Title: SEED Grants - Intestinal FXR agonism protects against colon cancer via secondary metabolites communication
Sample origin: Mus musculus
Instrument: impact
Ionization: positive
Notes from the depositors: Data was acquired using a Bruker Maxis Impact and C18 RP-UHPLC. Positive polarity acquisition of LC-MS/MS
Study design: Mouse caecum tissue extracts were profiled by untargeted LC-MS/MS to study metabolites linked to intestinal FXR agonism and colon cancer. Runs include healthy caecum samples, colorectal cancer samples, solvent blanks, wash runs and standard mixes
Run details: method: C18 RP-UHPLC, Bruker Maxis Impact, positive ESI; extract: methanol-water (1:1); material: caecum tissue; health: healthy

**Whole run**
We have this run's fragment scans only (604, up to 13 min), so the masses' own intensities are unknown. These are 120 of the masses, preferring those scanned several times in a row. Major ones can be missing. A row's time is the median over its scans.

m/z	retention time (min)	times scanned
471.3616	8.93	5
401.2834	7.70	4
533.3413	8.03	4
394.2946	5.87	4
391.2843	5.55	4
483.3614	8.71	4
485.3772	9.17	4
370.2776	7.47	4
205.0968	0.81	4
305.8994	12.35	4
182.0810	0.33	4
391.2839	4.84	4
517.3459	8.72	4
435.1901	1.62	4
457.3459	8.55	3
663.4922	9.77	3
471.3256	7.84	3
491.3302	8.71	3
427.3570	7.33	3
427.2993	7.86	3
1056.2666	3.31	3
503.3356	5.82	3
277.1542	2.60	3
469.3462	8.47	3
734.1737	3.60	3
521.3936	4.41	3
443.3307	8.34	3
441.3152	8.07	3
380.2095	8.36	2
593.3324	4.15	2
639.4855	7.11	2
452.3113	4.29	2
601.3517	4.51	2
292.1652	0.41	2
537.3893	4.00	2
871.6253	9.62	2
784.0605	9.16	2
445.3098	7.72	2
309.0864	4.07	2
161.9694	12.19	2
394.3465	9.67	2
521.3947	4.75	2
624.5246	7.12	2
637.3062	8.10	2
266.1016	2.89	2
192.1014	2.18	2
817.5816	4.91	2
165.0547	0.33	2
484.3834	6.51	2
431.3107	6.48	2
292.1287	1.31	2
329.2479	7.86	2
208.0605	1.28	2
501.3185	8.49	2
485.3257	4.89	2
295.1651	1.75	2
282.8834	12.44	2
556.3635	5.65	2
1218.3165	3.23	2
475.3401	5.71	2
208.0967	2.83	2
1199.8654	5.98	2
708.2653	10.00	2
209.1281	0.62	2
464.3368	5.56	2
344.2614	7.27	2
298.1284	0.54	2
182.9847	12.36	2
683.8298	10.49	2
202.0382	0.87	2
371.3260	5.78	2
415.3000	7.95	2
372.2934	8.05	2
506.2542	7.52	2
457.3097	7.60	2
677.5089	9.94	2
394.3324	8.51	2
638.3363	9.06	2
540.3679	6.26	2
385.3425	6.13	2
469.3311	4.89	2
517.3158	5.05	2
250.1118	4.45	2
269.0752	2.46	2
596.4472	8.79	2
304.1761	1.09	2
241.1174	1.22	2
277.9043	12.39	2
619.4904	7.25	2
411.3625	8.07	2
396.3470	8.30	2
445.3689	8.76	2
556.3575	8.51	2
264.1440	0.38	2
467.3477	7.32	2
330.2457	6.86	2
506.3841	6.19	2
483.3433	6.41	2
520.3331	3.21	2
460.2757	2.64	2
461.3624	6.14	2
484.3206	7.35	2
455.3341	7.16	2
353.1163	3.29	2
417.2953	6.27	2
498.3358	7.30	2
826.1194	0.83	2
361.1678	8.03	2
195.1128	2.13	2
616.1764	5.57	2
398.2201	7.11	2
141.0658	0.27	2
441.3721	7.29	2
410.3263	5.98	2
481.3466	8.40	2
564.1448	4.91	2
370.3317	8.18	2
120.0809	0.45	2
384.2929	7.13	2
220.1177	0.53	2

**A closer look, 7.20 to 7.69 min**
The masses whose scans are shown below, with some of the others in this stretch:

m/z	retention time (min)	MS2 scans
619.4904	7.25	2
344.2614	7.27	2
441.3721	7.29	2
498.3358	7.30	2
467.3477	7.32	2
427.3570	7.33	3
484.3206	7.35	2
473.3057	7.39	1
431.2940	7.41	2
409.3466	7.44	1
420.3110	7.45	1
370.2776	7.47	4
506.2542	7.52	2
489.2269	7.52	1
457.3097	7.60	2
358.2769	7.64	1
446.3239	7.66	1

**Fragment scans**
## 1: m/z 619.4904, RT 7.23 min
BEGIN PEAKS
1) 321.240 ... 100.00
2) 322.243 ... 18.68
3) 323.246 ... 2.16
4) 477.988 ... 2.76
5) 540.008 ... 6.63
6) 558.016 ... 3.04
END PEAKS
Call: The ion is C36H68NaO6+.
Peak formulas, by exact mass:
  321.240: C18H34NaO3+

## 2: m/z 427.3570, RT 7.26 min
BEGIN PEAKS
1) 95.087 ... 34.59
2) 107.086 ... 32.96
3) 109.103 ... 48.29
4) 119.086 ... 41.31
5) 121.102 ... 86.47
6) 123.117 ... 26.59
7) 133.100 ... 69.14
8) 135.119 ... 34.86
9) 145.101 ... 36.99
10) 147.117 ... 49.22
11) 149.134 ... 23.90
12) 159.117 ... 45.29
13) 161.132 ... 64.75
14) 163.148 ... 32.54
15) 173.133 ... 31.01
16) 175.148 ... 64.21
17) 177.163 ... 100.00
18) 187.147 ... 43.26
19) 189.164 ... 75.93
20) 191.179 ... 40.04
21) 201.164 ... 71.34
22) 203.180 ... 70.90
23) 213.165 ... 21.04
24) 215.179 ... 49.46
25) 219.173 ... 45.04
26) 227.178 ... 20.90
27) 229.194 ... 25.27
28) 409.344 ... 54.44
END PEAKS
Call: The ion is C29H47O2+.
Peak formulas, by exact mass:
  229.194: C17H25+
  219.173: C15H23O+
  215.179: C16H23+
  203.180: C15H23+
  201.164: C15H21+
  191.179: C14H23+
  189.164: C14H21+
  187.147: C14H19+
  177.163: C13H21+
  175.148: C13H19+
  173.133: C13H17+
  163.148: C12H19+
  161.132: C12H17+
  159.117: C12H15+
  147.117: C11H15+
  145.101: C11H13+
  133.100: C10H13+
  123.117: C9H15+
  121.102: C9H13+
  119.086: C9H11+
  107.086: C8H11+

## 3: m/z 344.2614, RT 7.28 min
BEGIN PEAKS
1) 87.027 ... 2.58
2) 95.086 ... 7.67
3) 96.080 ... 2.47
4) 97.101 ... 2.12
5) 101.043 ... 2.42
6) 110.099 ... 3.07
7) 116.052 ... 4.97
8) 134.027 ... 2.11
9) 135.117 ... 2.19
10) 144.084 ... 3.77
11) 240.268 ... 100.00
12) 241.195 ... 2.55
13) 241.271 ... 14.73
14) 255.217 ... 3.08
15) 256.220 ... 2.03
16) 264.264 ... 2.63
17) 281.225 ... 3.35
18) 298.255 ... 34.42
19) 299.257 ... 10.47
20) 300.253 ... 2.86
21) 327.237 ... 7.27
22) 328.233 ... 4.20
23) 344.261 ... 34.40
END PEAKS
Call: Ion C19H38NO2S+, likely [M+H]+ of C19H37NO2S; structure open. Likely class: Carboxylic acids and derivatives.
Peak formulas, by exact mass:
  344.261: precursor
  298.255: C18H36NS+ (CH2O2 lost)
  240.268: C16H34N+
  116.052: C5H10NS+
  95.086: C7H11+
Chance of each structure for C19H37NO2S [M+H]+:
  CCCCCCCCCCCCCCCC1NC(C(=O)O)CS1 (in silico), p=0.21
  something else, p=0.79

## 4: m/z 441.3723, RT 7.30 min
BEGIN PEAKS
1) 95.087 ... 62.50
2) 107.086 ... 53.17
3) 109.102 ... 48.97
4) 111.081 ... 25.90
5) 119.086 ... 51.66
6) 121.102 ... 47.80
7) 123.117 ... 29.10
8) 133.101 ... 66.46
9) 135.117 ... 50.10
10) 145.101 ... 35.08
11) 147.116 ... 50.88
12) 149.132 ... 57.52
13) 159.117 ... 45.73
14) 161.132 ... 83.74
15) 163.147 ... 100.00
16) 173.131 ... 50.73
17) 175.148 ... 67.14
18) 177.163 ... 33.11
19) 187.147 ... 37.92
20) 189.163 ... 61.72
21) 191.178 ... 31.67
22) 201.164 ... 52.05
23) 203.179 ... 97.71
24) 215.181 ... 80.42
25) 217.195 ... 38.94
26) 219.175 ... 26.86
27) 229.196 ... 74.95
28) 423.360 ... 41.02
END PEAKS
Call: The ion is C30H49O2+. Likely class: Prenol lipids.
Peak formulas, by exact mass:
  423.360: C30H47O+ (H2O lost)
  229.196: C17H25+
  219.175: C15H23O+
  217.195: C16H25+
  203.179: C15H23+
  201.164: C15H21+
  189.163: C14H21+
  187.147: C14H19+
  177.163: C13H21+
  175.148: C13H19+
  163.147: C12H19+
  161.132: C12H17+
  159.117: C12H15+
  149.132: C11H17+
  147.116: C11H15+
  145.101: C11H13+
  135.117: C10H15+
  133.101: C10H13+
  123.117: C9H15+
  119.086: C9H11+
  111.081: C7H11O+
  107.086: C8H11+

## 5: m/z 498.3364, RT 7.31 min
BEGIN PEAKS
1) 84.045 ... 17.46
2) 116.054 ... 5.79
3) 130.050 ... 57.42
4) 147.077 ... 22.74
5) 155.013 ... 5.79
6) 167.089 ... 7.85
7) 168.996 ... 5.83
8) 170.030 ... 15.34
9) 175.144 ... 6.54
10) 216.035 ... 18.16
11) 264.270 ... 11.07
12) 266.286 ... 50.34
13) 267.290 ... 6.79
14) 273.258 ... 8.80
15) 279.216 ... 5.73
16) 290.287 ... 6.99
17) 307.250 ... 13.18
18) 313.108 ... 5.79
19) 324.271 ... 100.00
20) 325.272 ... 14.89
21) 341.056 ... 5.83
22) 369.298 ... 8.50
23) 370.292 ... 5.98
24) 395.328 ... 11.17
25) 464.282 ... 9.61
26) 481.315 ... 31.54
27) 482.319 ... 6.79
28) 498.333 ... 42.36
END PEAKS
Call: Fragments with one fitting formula: 147.077 C5H11N2O3+, 130.050 C5H8NO3+.

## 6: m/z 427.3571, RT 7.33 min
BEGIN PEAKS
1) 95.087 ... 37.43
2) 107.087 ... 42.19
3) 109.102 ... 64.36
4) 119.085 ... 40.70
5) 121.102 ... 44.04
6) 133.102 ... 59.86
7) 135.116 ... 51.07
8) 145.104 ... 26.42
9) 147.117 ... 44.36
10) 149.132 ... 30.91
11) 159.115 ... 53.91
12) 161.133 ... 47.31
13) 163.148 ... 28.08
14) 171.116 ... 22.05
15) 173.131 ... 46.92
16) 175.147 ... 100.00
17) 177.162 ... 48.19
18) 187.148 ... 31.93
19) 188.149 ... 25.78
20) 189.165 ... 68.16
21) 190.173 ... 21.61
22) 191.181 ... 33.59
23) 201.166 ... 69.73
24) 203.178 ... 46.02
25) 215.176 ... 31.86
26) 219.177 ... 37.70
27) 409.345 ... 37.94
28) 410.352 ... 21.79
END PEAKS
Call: The ion is C29H47O2+. This scan alone may not settle the call.

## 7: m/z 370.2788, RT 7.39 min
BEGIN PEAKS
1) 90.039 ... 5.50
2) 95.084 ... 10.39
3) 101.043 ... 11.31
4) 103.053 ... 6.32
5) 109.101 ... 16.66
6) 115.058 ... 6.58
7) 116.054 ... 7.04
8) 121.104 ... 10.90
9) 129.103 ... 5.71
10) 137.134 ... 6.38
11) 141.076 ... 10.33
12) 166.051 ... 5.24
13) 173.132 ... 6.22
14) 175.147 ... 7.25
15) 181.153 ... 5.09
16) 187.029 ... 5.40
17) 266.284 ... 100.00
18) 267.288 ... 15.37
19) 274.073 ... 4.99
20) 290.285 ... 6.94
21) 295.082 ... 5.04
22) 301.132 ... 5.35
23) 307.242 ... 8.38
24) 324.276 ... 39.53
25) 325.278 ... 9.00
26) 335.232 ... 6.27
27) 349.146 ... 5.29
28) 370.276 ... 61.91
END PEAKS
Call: Ion C21H40NO2S+, likely [M+H]+ of C21H39NO2S; structure open. Likely class: Carboxylic acids and derivatives. This scan alone may not settle the call.
Peak formulas, by exact mass:
  370.276: precursor
  290.285: C20H36N+ (CH4O2S lost)
  266.284: C18H36N+
  175.147: C13H19+
  173.132: C13H17+
  115.058: C6H11S+
  109.101: C8H13+
Chance of each structure for C21H39NO2S [M+H]+:
  CCCCCCCCC=CCCCCCCCC1NC(C(=O)O)CS1 (in silico), p=0.14
  something else, p=0.86

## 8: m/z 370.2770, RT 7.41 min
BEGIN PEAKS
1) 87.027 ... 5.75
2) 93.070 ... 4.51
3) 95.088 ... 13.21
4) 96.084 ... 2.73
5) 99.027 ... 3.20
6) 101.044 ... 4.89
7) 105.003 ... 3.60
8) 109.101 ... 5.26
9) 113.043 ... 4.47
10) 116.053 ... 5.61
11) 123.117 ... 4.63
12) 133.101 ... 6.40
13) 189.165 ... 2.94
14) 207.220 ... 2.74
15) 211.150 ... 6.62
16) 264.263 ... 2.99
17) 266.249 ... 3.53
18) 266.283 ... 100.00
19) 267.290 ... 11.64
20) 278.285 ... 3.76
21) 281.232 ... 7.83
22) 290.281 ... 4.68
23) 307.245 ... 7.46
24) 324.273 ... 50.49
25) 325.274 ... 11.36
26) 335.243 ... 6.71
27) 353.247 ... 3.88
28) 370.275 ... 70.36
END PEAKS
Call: Ion C21H40NO2S+, likely [M+H]+ of C21H39NO2S; structure open. Likely class: Carboxylic acids and derivatives.
Peak formulas, by exact mass:
  370.275: precursor
  307.245: C20H35S+ (CH5NO2 lost)
  266.283: C18H36N+
  133.101: C10H13+
  123.117: C9H15+
  116.053: C5H10NS+
  113.043: C6H9S+
  109.101: C8H13+
  93.070: C7H9+
  87.027: C4H7S+
Chance of each structure for C21H39NO2S [M+H]+:
  CCCCCCCCC=CCCCCCCCC1NC(C(=O)O)CS1 (in silico), p=0.20
  CCCCCC=CCC=CCCCCCCCCNC(CS)C(=O)O, p=0.03
  something else, p=0.77

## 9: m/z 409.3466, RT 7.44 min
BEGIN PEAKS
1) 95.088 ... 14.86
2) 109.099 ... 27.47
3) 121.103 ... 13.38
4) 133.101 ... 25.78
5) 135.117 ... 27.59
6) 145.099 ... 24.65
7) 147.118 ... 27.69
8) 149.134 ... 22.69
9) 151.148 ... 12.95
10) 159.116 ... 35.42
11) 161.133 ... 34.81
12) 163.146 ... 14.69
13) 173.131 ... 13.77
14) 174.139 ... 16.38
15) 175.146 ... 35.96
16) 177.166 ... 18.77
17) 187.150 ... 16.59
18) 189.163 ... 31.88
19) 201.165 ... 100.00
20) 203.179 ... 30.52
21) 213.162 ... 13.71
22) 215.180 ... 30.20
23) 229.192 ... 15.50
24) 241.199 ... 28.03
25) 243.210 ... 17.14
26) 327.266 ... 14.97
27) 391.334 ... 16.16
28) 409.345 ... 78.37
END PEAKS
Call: The ion is C29H45O+. This scan alone may not settle the call.

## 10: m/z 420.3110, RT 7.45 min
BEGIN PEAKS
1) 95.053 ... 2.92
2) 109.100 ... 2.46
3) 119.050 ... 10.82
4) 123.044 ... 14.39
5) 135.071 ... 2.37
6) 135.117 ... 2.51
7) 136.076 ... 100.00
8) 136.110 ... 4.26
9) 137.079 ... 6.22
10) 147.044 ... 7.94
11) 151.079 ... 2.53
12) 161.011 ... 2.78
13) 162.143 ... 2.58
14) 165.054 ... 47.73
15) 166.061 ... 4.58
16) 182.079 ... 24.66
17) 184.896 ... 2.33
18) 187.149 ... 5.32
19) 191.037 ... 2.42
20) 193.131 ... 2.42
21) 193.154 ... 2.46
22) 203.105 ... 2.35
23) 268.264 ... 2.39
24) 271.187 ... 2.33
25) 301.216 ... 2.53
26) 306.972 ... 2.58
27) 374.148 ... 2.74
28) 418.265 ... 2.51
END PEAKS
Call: [M+H]+ of C25H41NO4; probably Tyr-C16:0, CCCCCCCCCCCCCCCC(=O)NC(Cc1ccc(O)cc1)C(=O)O or a near isomer. Likely class: Carboxylic acids and derivatives.
Peak formulas, by exact mass:
  187.149: C14H19+
  165.054: C9H9O3+
  147.044: C9H7O2+
  136.076: C8H10NO+
  123.044: C7H7O2+
  119.050: C8H7O+

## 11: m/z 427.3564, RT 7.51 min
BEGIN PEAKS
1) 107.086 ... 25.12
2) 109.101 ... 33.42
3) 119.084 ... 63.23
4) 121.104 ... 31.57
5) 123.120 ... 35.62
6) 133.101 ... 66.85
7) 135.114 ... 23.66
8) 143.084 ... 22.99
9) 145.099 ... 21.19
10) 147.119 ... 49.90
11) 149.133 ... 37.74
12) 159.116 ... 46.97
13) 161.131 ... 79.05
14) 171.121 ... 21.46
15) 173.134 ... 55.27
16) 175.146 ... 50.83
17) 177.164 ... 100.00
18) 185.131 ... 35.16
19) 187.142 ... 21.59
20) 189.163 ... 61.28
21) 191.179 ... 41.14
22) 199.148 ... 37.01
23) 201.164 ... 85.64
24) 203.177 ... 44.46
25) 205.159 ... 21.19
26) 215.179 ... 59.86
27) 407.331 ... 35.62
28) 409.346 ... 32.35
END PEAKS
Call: The ion is C29H47O2+.

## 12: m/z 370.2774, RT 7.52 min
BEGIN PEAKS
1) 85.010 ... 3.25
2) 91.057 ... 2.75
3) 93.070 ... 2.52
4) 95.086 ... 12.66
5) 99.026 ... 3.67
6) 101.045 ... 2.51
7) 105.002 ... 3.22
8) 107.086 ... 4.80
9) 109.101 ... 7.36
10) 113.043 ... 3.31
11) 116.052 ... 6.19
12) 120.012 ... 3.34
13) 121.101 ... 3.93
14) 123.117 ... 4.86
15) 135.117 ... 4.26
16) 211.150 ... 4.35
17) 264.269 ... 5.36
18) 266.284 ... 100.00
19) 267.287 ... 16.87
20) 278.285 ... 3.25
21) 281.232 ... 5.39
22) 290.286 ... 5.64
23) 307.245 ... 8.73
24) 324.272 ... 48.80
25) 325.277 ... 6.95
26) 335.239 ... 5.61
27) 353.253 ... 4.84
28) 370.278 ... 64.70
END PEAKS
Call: Ion C21H40NO2S+, likely [M+H]+ of C21H39NO2S; structure open. Likely class: Carboxylic acids and derivatives.
Peak formulas, by exact mass:
  370.278: precursor
  335.239: C21H35OS+ (H2O + NH3 lost)
  324.272: C20H38NS+ (CH2O2 lost)
  307.245: C20H35S+ (CH5NO2 lost)
  266.284: C18H36N+
  264.269: C18H34N+
  135.117: C10H15+
  123.117: C9H15+
  116.052: C5H10NS+
  109.101: C8H13+
  107.086: C8H11+
  95.086: C7H11+
Chance of each structure for C21H39NO2S [M+H]+:
  CCCCCCCCC=CCCCCCCCC1NC(C(=O)O)CS1 (in silico), p=0.20
  CCCCCC=CCC=CCCCCCCCCNC(CS)C(=O)O, p=0.03
  something else, p=0.77

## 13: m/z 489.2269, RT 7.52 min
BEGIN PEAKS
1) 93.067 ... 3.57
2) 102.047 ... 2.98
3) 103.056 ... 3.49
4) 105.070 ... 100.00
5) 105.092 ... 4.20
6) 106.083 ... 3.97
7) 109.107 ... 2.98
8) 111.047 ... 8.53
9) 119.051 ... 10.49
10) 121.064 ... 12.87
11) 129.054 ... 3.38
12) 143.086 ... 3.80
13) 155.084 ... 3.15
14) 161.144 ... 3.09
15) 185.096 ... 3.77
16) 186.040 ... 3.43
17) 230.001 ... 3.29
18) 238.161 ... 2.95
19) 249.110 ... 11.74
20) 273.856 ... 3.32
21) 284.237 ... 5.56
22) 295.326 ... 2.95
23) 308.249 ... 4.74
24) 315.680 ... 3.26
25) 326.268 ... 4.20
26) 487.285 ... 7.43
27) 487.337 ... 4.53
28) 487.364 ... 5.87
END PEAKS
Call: Tentative composition C30H33O6+. Another ion of the same compound would help confirm this.
Peak formulas, by exact mass:
  121.064: C8H9O+
  105.092: C5H13O2+
  105.070: C8H9+

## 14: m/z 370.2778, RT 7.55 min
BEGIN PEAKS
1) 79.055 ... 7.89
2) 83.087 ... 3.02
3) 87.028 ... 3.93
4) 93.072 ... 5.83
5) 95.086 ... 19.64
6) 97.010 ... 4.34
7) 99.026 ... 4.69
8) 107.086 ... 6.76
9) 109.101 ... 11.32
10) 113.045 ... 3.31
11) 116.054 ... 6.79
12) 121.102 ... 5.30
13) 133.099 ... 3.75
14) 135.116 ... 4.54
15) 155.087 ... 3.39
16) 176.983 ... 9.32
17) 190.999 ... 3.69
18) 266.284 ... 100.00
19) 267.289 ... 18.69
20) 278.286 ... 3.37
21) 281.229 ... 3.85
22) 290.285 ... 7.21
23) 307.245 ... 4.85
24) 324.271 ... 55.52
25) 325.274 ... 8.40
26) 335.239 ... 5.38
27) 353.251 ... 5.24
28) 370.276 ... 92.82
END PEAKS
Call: Ion C21H40NO2S+, likely [M+H]+ of C21H39NO2S; structure open. Likely class: Carboxylic acids and derivatives.
Peak formulas, by exact mass:
  370.276: precursor
  353.251: C21H37O2S+ (NH3 lost)
  335.239: C21H35OS+ (H2O + NH3 lost)
  324.271: C20H38NS+ (CH2O2 lost)
  307.245: C20H35S+ (CH5NO2 lost)
  290.285: C20H36N+ (CH4O2S lost)
  266.284: C18H36N+
  135.116: C10H15+
  121.102: C9H13+
  109.101: C8H13+
  107.086: C8H11+
  99.026: C5H7S+
  97.010: C5H5S+
  95.086: C7H11+
  79.055: C6H7+
Chance of each structure for C21H39NO2S [M+H]+:
  CCCCCCCCC=CCCCCCCCC1NC(C(=O)O)CS1 (in silico), p=0.20
  CCCCCC=CCC=CCCCCCCCCNC(CS)C(=O)O, p=0.03
  something else, p=0.77

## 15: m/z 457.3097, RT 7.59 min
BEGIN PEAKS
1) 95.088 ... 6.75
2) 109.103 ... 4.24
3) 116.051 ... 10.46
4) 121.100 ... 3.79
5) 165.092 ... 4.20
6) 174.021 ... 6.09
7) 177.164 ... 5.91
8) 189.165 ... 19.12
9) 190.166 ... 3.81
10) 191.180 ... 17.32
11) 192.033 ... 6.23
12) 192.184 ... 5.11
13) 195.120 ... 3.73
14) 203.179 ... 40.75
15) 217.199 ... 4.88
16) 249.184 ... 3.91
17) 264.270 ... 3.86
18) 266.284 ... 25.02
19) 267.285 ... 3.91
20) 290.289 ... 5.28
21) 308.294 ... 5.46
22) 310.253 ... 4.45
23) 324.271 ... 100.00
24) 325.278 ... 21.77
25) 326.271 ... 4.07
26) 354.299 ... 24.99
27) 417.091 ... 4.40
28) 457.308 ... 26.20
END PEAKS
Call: Tentative composition C24H45N2O4S+.
Peak formulas, by exact mass:
  457.308: precursor
  354.299: C21H40NO3+
  324.271: C20H38NS+
  310.253: C22H32N+
  308.294: C20H38NO+
  266.284: C18H36N+
  217.199: C13H29S+
  203.179: C15H23+
  192.033: C6H10NO4S+
  177.164: C13H21+
  174.021: C6H8NO3S+
  165.092: C10H13O2+

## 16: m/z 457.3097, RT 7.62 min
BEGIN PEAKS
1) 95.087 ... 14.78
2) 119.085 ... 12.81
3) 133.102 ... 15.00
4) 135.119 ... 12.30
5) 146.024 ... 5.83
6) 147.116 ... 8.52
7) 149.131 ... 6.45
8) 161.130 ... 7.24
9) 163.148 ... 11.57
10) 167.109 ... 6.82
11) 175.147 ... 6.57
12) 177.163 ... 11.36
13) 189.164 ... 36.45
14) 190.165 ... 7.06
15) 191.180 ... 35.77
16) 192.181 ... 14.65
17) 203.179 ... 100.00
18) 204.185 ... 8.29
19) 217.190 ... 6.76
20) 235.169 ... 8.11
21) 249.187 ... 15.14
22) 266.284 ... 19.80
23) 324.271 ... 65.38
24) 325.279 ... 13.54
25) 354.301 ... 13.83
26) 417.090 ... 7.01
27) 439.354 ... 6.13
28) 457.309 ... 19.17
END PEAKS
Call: Tentative composition C24H45N2O4S+.
Peak formulas, by exact mass:
  457.309: precursor
  354.301: C21H40NO3+
  324.271: C20H38NS+
  266.284: C18H36N+
  249.187: C13H29O2S+
  235.169: C15H23O2+
  217.190: C11H25N2O2+
  203.179: C15H23+
  191.180: C14H23+
  189.164: C14H21+
  163.148: C12H19+
  119.085: C9H11+

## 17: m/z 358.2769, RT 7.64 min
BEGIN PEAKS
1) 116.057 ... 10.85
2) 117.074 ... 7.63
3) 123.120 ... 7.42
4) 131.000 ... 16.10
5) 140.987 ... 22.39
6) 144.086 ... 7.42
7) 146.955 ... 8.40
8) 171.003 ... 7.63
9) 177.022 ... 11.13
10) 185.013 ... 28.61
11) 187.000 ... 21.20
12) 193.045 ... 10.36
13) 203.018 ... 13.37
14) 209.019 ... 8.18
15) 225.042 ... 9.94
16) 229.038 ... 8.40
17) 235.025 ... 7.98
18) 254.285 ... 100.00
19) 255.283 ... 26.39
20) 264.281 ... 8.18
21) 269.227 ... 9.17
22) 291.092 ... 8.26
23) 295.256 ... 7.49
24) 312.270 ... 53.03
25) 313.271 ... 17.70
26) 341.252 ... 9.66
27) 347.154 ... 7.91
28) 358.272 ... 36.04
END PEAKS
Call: Tentative composition C20H40NO2S+.

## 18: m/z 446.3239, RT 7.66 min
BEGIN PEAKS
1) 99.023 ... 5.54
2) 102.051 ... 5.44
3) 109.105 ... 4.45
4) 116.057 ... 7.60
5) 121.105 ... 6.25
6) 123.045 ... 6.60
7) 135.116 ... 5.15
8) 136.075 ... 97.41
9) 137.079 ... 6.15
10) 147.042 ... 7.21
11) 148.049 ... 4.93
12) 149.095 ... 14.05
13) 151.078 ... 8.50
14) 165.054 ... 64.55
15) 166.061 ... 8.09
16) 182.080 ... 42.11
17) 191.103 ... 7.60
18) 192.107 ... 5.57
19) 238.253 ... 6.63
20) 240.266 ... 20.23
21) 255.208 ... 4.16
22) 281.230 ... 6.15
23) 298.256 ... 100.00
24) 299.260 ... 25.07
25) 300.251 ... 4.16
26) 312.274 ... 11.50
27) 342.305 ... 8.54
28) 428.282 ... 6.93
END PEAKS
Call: Tentative composition C27H44NO4+. This scan alone may not settle the call.
Peak formulas, by exact mass:
  238.253: C16H32N+
  182.080: C9H12NO3+
  165.054: C9H9O3+
  136.075: C8H10NO+
  135.116: C10H15+
  123.045: C7H7O2+

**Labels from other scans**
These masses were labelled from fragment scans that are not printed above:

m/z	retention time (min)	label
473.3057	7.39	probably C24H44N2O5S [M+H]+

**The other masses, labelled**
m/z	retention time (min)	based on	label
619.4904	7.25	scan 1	C36H68NaO6+
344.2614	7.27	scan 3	probably C19H37NO2S [M+H]+
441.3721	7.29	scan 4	C30H49O2+
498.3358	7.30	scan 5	no label
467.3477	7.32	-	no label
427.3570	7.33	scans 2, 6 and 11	C29H47O2+
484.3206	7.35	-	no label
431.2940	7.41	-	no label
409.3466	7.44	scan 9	probably C29H45O+
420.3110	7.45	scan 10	likely Tyr-C16:0 or an isomer, C25H41NO4 [M+H]+
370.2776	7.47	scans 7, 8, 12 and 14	probably C21H39NO2S [M+H]+
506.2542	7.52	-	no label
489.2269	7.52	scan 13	tentatively C30H33O6+
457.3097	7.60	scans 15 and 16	tentatively C24H45N2O4S+
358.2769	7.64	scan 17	tentatively C20H40NO2S+
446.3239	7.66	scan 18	tentatively C27H44NO4+